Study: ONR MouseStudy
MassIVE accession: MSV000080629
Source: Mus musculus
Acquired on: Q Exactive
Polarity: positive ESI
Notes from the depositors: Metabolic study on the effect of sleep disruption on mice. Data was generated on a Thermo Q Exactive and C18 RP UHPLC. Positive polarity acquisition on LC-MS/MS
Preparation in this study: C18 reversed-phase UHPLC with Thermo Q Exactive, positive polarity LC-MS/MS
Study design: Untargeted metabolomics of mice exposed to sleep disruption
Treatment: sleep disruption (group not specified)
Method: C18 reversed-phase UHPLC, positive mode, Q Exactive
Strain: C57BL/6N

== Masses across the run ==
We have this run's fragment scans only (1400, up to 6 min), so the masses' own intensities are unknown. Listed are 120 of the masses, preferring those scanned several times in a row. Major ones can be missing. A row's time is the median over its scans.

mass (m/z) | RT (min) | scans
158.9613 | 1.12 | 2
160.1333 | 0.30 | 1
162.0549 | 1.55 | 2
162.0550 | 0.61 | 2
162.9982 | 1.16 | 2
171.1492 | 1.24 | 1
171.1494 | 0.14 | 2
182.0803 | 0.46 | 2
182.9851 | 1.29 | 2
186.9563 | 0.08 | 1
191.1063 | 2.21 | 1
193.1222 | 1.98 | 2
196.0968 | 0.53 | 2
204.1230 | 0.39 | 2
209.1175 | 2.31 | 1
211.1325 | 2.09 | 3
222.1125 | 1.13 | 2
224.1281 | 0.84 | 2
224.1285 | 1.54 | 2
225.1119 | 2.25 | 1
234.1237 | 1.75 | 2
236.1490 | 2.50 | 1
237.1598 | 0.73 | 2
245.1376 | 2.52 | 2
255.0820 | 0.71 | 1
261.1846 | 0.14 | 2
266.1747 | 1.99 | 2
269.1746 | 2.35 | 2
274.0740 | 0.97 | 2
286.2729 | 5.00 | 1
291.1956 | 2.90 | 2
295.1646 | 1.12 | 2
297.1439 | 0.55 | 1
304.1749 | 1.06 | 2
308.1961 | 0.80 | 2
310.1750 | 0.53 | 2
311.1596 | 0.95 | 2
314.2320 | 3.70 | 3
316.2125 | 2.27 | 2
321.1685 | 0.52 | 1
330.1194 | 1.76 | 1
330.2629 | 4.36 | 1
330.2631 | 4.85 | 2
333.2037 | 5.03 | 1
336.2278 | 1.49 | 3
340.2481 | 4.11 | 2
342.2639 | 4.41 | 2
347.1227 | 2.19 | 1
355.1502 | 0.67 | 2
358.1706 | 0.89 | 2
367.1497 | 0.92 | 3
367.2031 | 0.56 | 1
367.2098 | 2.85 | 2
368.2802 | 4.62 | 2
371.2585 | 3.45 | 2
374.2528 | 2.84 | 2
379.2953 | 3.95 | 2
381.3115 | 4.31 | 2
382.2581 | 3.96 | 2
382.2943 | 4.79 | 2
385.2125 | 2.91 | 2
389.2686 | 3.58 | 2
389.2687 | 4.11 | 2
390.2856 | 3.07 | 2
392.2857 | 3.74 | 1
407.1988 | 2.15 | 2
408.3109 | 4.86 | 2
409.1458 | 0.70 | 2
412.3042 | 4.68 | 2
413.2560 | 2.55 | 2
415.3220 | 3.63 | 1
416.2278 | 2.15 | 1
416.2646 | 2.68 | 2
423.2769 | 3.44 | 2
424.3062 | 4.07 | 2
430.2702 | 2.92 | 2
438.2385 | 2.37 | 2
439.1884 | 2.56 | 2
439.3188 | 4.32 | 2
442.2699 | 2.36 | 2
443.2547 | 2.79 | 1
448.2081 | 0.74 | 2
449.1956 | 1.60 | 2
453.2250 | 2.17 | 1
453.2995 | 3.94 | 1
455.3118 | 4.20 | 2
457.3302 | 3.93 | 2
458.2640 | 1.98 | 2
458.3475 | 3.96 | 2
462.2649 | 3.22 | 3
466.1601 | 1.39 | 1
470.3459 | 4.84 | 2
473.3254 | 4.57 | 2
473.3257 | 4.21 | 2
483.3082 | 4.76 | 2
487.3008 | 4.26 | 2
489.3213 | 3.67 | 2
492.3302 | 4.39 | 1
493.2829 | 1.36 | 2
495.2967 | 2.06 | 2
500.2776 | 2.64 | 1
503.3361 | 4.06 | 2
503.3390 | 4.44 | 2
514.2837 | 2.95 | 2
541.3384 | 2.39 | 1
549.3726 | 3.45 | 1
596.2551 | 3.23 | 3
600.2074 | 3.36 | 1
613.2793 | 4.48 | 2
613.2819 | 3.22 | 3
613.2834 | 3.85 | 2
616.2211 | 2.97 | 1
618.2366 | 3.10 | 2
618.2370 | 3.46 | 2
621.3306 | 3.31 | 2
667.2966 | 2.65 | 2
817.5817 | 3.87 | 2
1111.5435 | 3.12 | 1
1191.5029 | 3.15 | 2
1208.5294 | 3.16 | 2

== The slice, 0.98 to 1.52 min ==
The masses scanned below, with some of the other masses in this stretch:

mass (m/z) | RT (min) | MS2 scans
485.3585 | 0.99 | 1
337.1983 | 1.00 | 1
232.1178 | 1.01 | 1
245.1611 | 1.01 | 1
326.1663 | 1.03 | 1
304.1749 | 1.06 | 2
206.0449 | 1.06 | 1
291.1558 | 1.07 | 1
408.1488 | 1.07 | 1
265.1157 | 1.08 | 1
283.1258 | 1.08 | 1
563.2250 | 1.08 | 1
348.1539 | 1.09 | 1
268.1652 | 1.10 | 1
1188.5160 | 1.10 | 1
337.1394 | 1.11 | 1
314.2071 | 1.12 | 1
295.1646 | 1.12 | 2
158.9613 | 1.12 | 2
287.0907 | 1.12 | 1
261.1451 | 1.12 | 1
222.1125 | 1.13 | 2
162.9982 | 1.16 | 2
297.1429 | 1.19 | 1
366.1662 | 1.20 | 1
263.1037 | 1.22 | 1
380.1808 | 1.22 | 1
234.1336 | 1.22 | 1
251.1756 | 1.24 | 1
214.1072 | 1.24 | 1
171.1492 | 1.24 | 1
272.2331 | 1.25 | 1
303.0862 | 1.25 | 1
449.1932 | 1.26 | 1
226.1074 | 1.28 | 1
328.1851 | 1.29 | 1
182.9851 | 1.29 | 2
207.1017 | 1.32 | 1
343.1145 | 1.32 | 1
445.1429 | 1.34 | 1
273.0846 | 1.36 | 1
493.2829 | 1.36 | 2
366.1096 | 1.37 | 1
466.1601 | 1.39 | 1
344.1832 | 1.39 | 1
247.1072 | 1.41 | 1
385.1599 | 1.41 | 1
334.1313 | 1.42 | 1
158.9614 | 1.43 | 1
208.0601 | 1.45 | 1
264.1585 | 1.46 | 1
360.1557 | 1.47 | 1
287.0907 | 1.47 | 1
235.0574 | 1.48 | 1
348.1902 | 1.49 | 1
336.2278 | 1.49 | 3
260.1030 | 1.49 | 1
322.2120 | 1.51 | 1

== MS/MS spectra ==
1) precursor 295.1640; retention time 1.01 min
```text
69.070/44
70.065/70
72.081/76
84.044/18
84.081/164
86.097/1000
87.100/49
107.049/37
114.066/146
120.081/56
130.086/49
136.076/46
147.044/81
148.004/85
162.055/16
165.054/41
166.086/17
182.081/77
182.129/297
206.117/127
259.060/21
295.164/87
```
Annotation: Likely formula C15H22N2O4 ([M+H]+, ion C15H23N2O4+). Likely class: Carboxylic acids and derivatives.
Chance of each structure for C15H22N2O4 [M+H]+: Ile-Tyr, CCC(C)C(N)C(=O)NC(Cc1ccc(O)cc1)C(=O)O, p=0.07; H-Leu-Tyr-OH, CC(C)CC(N)C(=O)NC(Cc1ccc(O)cc1)C(=O)O, p=0.05; none of these, p=0.88
Peak assignments: 69.070 C5H9+; 70.065 C4H8N+; 72.081 C4H10N+; 84.081 C5H10N+; 86.097 C5H12N+; 120.081 C8H10N+; 130.086 C6H12NO2+; 136.076 C8H10NO+; 147.044 C9H7O2+; 165.054 C9H9O3+; 182.081 C9H12NO3+; 206.117 C12H16NO2+ (C3H7NO2 lost); 295.164 C15H23N2O4+ (precursor)

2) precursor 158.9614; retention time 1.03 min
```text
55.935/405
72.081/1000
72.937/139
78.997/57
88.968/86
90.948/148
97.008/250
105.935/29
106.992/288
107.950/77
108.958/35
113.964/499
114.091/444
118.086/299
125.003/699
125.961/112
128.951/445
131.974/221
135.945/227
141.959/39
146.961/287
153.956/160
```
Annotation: Likely salt cluster ion.

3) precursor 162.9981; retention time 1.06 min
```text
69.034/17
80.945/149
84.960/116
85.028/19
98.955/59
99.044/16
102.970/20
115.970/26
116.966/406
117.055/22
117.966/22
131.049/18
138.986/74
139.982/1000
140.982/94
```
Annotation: Likely inorganic or metal-containing ion.

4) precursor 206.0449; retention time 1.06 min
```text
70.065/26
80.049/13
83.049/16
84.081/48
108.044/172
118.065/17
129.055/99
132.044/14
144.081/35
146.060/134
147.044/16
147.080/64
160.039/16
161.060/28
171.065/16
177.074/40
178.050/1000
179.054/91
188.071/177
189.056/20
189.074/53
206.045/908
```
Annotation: [M+H]+ of C10H7NO4, probably xanthurenic acid, O=C(O)c1cc(O)c2cccc(O)c2n1. Likely class: Quinolines and derivatives.
Chance of each structure for C10H7NO4 [M+H]+: xanthurenic acid, O=C(O)c1cc(O)c2cccc(O)c2n1, p=0.72; none of these, p=0.28
Peak assignments: 108.044 C6H6NO+ (C4H2O3 lost); 178.050 C9H8NO3+ (CO lost); 206.045 C10H8NO4+ (precursor)

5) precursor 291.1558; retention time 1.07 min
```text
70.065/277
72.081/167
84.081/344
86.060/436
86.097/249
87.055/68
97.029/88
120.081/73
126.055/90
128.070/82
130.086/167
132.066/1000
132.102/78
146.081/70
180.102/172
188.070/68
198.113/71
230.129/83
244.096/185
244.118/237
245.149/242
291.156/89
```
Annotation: Likely formula C12H22N2O6 ([M+H]+, ion C12H23N2O6+). Likely class: Carboxylic acids and derivatives.
Peak assignments: 70.065 C4H8N+; 72.081 C4H10N+; 84.081 C5H10N+; 86.060 C4H8NO+; 86.097 C5H12N+; 87.055 C3H7N2O+; 97.029 C5H5O2+; 120.081 C8H10N+; 126.055 C6H8NO2+; 128.070 C6H10NO2+; 130.086 C6H12NO2+; 132.066 C5H10NO3+; 132.102 C6H14NO2+; 146.081 C6H12NO3+; 180.102 C10H14NO2+; 188.070 C11H10NO2+; 198.113 C10H16NO3+ (C2H7NO3 lost); 244.118 C11H18NO5+ (CH5NO lost); 245.149 C11H21N2O4+ (CH2O2 lost); 291.156 C12H23N2O6+ (precursor)

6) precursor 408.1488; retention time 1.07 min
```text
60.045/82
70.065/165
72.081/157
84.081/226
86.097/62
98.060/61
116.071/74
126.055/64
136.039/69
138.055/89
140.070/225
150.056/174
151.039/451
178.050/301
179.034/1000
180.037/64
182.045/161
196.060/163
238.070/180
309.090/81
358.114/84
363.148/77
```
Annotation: Likely formula C16H25NO11 ([M+H]+, ion C16H26NO11+). Likely class: Organooxygen compounds.
Chance of each structure for C16H25NO11 [M+H]+: COC1(C(=O)O)CC(O)C(NC(C)=O)C(C(OC(C)=O)C(O)COC(C)=O)O1 (in silico), p=0.08; COC1(C(=O)O)CC(OC(C)=O)C(NC(C)=O)C(C(O)C(O)COC(C)=O)O1, p=0.04; none of these, p=0.88
Peak assignments: 60.045 C2H6NO+; 70.065 C4H8N+; 72.081 C4H10N+; 84.081 C5H10N+; 86.097 C5H12N+; 98.060 C5H8NO+; 116.071 C5H10NO2+; 126.055 C6H8NO2+; 136.039 C7H6NO2+; 138.055 C7H8NO2+; 140.070 C7H10NO2+; 150.056 C8H8NO2+; 151.039 C8H7O3+; 178.050 C9H8NO3+; 179.034 C9H7O4+; 182.045 C8H8NO4+; 196.060 C9H10NO4+; 358.114 C15H20NO9+

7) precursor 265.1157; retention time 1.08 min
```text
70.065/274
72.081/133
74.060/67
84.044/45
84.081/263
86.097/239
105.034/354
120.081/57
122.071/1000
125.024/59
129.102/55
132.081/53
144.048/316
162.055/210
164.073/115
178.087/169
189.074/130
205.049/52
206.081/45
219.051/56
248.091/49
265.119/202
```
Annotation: Small ions: 120.081 C8H10N+, 86.097 C5H12N+, 84.081 C5H10N+, 74.060 C3H8NO+, 72.081 C4H10N+, 70.065 C4H8N+. Commonly read as 86.097 (leucine or isoleucine immonium), 84.081 (lysine or pipecolate immonium), 70.065 (proline immonium), though other structures fit.

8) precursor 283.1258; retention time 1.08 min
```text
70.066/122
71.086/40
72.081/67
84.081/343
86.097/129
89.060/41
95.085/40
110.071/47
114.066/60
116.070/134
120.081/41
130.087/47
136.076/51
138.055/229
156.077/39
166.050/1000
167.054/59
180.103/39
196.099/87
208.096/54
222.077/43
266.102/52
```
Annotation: Best ion formula, uncertain: C11H20N2NaO5+. Another ion of the same compound would help confirm this.
Peak assignments: 70.066 C4H8N+; 72.081 C4H10N+; 84.081 C5H10N+; 86.097 C5H12N+; 89.060 C4H9O2+; 95.085 C7H11+; 116.070 C5H10NO2+; 120.081 C8H10N+; 130.087 C6H12NO2+; 136.076 C8H10NO+; 138.055 C7H8NO2+; 166.050 C8H8NO3+; 208.096 C11H14NO3+

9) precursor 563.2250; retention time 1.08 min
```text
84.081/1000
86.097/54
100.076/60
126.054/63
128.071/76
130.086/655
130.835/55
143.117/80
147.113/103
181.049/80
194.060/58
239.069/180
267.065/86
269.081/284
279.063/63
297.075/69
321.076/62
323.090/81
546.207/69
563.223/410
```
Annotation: Best ion formula, uncertain: C27H35N2O11+.
Peak assignments: 84.081 C5H10N+; 86.097 C5H12N+; 100.076 C5H10NO+; 126.054 C6H8NO2+; 128.071 C6H10NO2+; 130.086 C6H12NO2+; 143.117 C7H15N2O+; 147.113 C6H15N2O2+; 181.049 C9H9O4+; 194.060 C13H8NO+; 239.069 C15H11O3+; 267.065 C16H11O4+; 269.081 C16H13O4+; 279.063 C12H11N2O6+; 297.075 C17H13O5+; 323.090 C19H15O5+; 563.223 C27H35N2O11+ (precursor)

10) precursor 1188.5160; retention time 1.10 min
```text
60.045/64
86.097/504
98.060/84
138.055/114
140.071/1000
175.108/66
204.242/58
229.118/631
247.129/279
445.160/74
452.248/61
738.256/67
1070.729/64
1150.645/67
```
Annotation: Small ions: 86.097 C5H12N+, 60.045 C2H6NO+. Commonly read as 86.097 (leucine or isoleucine immonium), though other structures fit.

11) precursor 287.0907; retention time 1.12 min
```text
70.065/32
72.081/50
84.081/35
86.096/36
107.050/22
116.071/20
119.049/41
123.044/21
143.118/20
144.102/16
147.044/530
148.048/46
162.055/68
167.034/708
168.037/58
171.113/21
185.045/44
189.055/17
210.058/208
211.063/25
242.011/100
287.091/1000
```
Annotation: Likely Sakuranetin, COc1cc(O)c2c(c1)OC(c1ccc(O)cc1)CC2=O or a close isomer (C16H14O5, [M+H]+).
Chance of each structure for C16H14O5 [M+H]+: Sakuranetin, COc1cc(O)c2c(c1)OC(c1ccc(O)cc1)CC2=O, p=0.27; Poriol, Cc1c(O)cc2c(c1O)C(=O)CC(c1ccc(O)cc1)O2, p=0.08; 5,7,4'-trihydroxy-8-methylflavanone, Cc1c(O)cc(O)c2c1OC(c1ccc(O)cc1)CC2=O, p=0.04; none of these, p=0.61
Peak assignments: 119.049 C8H7O+; 147.044 C9H7O2+; 167.034 C8H7O4+; 185.045 C8H9O5+; 287.091 C16H15O5+ (precursor)

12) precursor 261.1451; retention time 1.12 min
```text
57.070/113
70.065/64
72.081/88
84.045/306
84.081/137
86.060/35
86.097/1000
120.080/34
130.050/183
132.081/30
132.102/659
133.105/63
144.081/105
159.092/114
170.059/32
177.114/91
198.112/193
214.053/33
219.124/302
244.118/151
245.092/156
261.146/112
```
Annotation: C11H20N2O5, [M+H]+: gamma-Glutamylleucine or an isomer (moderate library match). CC(C)CC(N=C(O)CCC(N)C(=O)O)C(=O)O. Class: Organic acids and derivatives / Carboxylic acids and derivatives.
Peak assignments: 84.045 C4H6NO+; 86.060 C4H8NO+; 86.097 C5H12N+; 130.050 C5H8NO3+; 132.102 C6H14NO2+; 198.112 C10H16NO3+ (CH5NO2 lost); 244.118 C11H18NO5+ (NH3 lost); 261.146 C11H21N2O5+ (precursor)

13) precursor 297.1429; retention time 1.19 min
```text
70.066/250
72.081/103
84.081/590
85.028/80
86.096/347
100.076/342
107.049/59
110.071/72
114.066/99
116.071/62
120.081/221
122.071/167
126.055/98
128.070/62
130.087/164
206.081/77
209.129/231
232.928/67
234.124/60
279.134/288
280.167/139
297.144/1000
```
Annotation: Best ion formula, uncertain: C14H21N2O5+. A better scan would help confirm this.
Peak assignments: 70.066 C4H8N+; 72.081 C4H10N+; 84.081 C5H10N+; 85.028 C4H5O2+; 86.096 C5H12N+; 100.076 C5H10NO+; 107.049 C7H7O+; 116.071 C5H10NO2+; 120.081 C8H10N+; 126.055 C6H8NO2+; 128.070 C6H10NO2+; 130.087 C6H12NO2+; 206.081 C11H12NO3+ (C3H9NO2 lost); 209.129 C11H17N2O2+ (C3H4O3 lost); 279.134 C14H19N2O4+ (H2O lost); 297.144 C14H21N2O5+ (precursor)

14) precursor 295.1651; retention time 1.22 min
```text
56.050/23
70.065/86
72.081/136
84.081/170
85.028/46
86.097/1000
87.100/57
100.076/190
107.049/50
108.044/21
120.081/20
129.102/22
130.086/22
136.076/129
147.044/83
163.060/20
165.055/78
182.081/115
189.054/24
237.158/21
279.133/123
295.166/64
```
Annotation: Likely H-Leu-Tyr-OH, CC(C)CC(N)C(=O)NC(Cc1ccc(O)cc1)C(=O)O or a close isomer (C15H22N2O4, [M+H]+). Likely class: Carboxylic acids and derivatives.
Chance of each structure for C15H22N2O4 [M+H]+: H-Leu-Tyr-OH, CC(C)CC(N)C(=O)NC(Cc1ccc(O)cc1)C(=O)O, p=0.31; Ile-Tyr, CCC(C)C(N)C(=O)NC(Cc1ccc(O)cc1)C(=O)O, p=0.09; none of these, p=0.60
Peak assignments: 70.065 C4H8N+; 72.081 C4H10N+; 84.081 C5H10N+; 85.028 C4H5O2+; 86.097 C5H12N+; 100.076 C5H10NO+; 107.049 C7H7O+; 136.076 C8H10NO+; 147.044 C9H7O2+; 165.055 C9H9O3+; 182.081 C9H12NO3+; 279.133 C14H19N2O4+ (CH4 lost); 295.166 C15H23N2O4+ (precursor)

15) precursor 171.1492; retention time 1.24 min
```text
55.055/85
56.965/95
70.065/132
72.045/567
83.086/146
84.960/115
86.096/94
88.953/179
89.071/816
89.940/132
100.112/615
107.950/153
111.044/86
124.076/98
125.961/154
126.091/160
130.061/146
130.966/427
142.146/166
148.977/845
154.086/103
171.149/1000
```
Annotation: Likely formula C9H18N2O ([M+H]+, ion C9H19N2O+).
Peak assignments: 55.055 C4H7+; 70.065 C4H8N+; 72.045 C3H6NO+ (C6H13N lost); 83.086 C6H11+ (C3H8N2O lost); 86.096 C5H12N+ (C4H7NO lost); 89.071 C3H9N2O+ (C6H10 lost); 100.112 C6H14N+ (C3H5NO lost); 126.091 C7H12NO+ (C2H7N lost); 171.149 C9H19N2O+ (precursor)

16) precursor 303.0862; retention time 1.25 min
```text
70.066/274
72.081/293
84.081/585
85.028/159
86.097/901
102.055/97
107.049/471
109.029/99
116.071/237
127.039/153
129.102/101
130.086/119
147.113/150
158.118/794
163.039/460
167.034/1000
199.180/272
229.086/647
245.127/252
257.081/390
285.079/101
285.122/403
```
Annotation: Neutral losses: CH2O2 to 257.081, C2H2O3 to 229.086. Small ions: 147.113 C6H15N2O2+, 116.071 C5H10NO2+, 102.055 C4H8NO2+, 86.097 C5H12N+, 85.028 C4H5O2+, 84.081 C5H10N+, 72.081 C4H10N+, 70.066 C4H8N+. Commonly read as 86.097 (leucine or isoleucine immonium), 84.081 (lysine or pipecolate immonium), 70.066 (proline immonium), though other structures fit.

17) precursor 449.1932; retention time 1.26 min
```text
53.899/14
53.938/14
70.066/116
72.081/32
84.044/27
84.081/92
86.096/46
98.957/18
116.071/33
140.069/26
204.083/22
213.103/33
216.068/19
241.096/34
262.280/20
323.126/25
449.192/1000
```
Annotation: Tentative formulas, best first: C23H33N2O3S2+ 0.20. Small ions: 116.071 C5H10NO2+, 86.096 C5H12N+, 84.081 C5H10N+, 84.044 C4H6NO+, 72.081 C4H10N+, 70.066 C4H8N+. Commonly read as 86.096 (leucine or isoleucine immonium), 84.081 (lysine or pipecolate immonium), 84.044 (glutamate or glutamine fragment), though other structures fit.

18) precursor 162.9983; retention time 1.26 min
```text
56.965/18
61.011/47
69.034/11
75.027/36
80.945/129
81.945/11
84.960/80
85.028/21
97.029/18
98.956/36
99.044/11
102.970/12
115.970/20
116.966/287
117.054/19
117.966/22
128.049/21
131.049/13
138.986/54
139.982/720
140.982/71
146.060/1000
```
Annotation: Likely inorganic or metal-containing ion. A better scan would help confirm this.

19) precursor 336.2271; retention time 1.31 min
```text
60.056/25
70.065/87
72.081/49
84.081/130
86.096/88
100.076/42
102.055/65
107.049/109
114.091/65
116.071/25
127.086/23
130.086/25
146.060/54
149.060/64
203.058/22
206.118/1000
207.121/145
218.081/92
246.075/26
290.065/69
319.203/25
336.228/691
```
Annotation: Likely formula C18H29N3O3 ([M+H]+, ion C18H30N3O3+).
Chance of each structure for C18H29N3O3 [M+H]+: CC(=O)NCCCCNCCCNC(=O)CCc1ccc(O)cc1 (in silico), p=0.15; CC(=O)NCCCNCCCCNC(=O)CCc1ccc(O)cc1 (in silico), p=0.03; none of these, p=0.82
Peak assignments: 70.065 C4H8N+; 72.081 C4H10N+; 84.081 C5H10N+; 86.096 C5H12N+; 100.076 C5H10NO+; 102.055 C4H8NO2+; 107.049 C7H7O+; 114.091 C6H12NO+; 146.060 C9H8NO+; 149.060 C9H9O2+; 206.118 C12H16NO2+; 336.228 C18H30N3O3+ (precursor)

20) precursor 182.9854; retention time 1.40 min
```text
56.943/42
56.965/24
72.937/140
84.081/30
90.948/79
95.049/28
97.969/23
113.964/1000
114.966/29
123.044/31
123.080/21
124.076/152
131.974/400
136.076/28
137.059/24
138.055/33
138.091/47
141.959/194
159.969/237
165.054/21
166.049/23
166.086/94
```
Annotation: Likely inorganic or metal-containing ion.

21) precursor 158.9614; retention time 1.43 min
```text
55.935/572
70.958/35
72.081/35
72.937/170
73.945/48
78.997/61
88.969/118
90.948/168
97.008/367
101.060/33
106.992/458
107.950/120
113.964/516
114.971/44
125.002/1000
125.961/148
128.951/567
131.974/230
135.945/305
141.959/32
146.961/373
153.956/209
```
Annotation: Likely salt cluster ion.

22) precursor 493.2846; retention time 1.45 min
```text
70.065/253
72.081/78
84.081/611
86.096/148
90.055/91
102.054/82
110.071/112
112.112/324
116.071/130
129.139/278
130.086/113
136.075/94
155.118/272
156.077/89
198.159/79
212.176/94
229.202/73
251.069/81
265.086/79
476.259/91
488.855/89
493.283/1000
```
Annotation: Tentatively O=C1C2c3cc(ccc3OC2c2ccc(O)cc2)C2CC(O)=NCCCN1CCCCNCCCN2 or a related isomer (C28H36N4O4, [M+H]+).
Chance of each structure for C28H36N4O4 [M+H]+: O=C1C2c3cc(ccc3OC2c2ccc(O)cc2)C2CC(O)=NCCCN1CCCCNCCCN2, p=0.41; O=C1CC2NCCCNCCCCN(CCCN1)C(=O)C=Cc1ccc(O)c(c1)Oc1ccc2cc1, p=0.09; O=C1CC2NCCCNCCCCN(CCCN1)C(=O)C1c3c(cccc32)OC1c1ccc(O)cc1, p=0.06; none of these, p=0.44
Peak assignments: 70.065 C4H8N+; 72.081 C4H10N+; 84.081 C5H10N+; 86.096 C5H12N+; 90.055 C3H8NO2+; 102.054 C4H8NO2+; 110.071 C5H8N3+; 112.112 C7H14N+; 116.071 C5H10NO2+; 129.139 C7H17N2+; 130.086 C6H12NO2+; 136.075 C8H10NO+; 155.118 C8H15N2O+; 156.077 C6H10N3O2+; 198.159 C10H20N3O+; 212.176 C11H22N3O+; 229.202 C11H25N4O+; 251.069 C16H11O3+; 265.086 C17H13O3+; 493.283 C28H37N4O4+ (precursor)

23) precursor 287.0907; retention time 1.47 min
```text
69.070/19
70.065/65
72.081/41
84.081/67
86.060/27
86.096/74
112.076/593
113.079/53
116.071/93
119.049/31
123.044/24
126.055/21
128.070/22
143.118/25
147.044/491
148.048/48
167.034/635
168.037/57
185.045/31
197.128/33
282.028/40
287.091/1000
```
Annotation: Small ions: 116.071 C5H10NO2+, 86.096 C5H12N+, 84.081 C5H10N+, 72.081 C4H10N+, 70.065 C4H8N+.

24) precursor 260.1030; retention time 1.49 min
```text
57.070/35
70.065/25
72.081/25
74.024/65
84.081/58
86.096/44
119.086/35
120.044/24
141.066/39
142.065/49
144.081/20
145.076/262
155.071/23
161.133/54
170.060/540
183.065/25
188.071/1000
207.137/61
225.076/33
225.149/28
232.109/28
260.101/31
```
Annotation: Ion formula C13H14N3O3+; adduct and structure open. Likely class: Carboxylic acids and derivatives.
Peak assignments: 74.024 C2H4NO2+; 84.081 C5H10N+; 142.065 C10H8N+; 145.076 C9H9N2+; 170.060 C11H8NO+ (C2H6N2O2 lost); 188.071 C11H10NO2+ (C2H4N2O lost); 260.101 C13H14N3O3+ (precursor)

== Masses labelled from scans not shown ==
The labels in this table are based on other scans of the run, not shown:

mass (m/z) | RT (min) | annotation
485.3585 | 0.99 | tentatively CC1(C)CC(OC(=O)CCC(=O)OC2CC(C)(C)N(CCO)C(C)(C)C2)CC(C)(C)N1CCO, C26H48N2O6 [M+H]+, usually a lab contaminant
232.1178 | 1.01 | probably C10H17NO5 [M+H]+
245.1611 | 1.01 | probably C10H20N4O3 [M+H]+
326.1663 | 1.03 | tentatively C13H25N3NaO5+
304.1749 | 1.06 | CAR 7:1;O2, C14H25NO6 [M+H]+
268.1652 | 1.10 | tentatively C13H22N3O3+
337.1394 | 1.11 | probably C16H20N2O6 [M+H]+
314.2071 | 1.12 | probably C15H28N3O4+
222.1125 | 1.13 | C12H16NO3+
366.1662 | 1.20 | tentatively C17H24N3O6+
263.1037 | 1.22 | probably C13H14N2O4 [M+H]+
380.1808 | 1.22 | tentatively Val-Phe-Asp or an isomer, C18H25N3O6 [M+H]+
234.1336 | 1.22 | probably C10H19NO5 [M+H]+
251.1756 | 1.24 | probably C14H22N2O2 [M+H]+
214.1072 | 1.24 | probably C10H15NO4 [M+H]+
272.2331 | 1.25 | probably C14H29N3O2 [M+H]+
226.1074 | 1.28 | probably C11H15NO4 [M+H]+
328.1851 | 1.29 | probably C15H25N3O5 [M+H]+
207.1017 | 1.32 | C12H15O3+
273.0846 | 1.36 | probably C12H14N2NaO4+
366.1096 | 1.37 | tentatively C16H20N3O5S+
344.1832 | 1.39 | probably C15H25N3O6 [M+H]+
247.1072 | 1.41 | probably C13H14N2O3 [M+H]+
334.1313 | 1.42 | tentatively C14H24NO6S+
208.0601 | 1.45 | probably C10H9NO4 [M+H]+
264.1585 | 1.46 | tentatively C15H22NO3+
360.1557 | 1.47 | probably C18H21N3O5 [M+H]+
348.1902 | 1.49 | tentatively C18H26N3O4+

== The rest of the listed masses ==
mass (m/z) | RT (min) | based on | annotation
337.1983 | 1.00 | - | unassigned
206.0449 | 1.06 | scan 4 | likely xanthurenic acid, C10H7NO4 [M+H]+
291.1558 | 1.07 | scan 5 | probably C12H22N2O6 [M+H]+
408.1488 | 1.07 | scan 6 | probably C16H25NO11 [M+H]+
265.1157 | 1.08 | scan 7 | unassigned
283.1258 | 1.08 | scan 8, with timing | probably [M+Na]+ of the molecule that gives 261.1451 (tentatively gamma-Glutamylleucine or an isomer)
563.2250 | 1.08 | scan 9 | tentatively C27H35N2O11+
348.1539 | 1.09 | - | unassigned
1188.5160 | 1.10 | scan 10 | unassigned
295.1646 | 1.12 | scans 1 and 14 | likely H-Leu-Tyr-OH or an isomer, C15H22N2O4 [M+H]+
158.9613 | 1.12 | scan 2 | probably a salt cluster ion
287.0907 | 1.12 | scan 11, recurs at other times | likely Sakuranetin or an isomer, C16H14O5 [M+H]+ (perhaps background, or a peak's tail)
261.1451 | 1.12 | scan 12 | tentatively gamma-Glutamylleucine or an isomer, C11H20N2O5 [M+H]+
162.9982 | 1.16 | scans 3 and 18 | probably an inorganic or metal-containing ion
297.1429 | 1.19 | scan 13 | tentatively C14H21N2O5+
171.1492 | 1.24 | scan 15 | probably C9H18N2O [M+H]+
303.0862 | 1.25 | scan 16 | unassigned
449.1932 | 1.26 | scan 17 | unassigned
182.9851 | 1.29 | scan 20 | probably an inorganic or metal-containing ion
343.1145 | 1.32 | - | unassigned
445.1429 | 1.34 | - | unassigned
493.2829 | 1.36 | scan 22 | tentatively O=C1C2c3cc(ccc3OC2c2ccc(O)cc2)C2CC(O)=NCCCN1CCCCNCCCN2 or an isomer, C28H36N4O4 [M+H]+
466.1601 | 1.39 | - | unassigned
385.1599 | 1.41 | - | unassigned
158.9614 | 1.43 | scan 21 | probably a salt cluster ion
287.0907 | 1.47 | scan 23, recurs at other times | unassigned (perhaps background, or a peak's tail)
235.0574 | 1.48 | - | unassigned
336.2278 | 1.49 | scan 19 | probably C18H29N3O3 [M+H]+
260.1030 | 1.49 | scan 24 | C13H14N3O3+
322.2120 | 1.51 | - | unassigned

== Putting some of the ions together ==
- At 1.12 min, 2 masses probably come from one molecule, tentatively gamma-Glutamylleucine or an isomer (C11H20N2O5): 261.1451 [M+H]+ and 283.1258 [M+Na]+.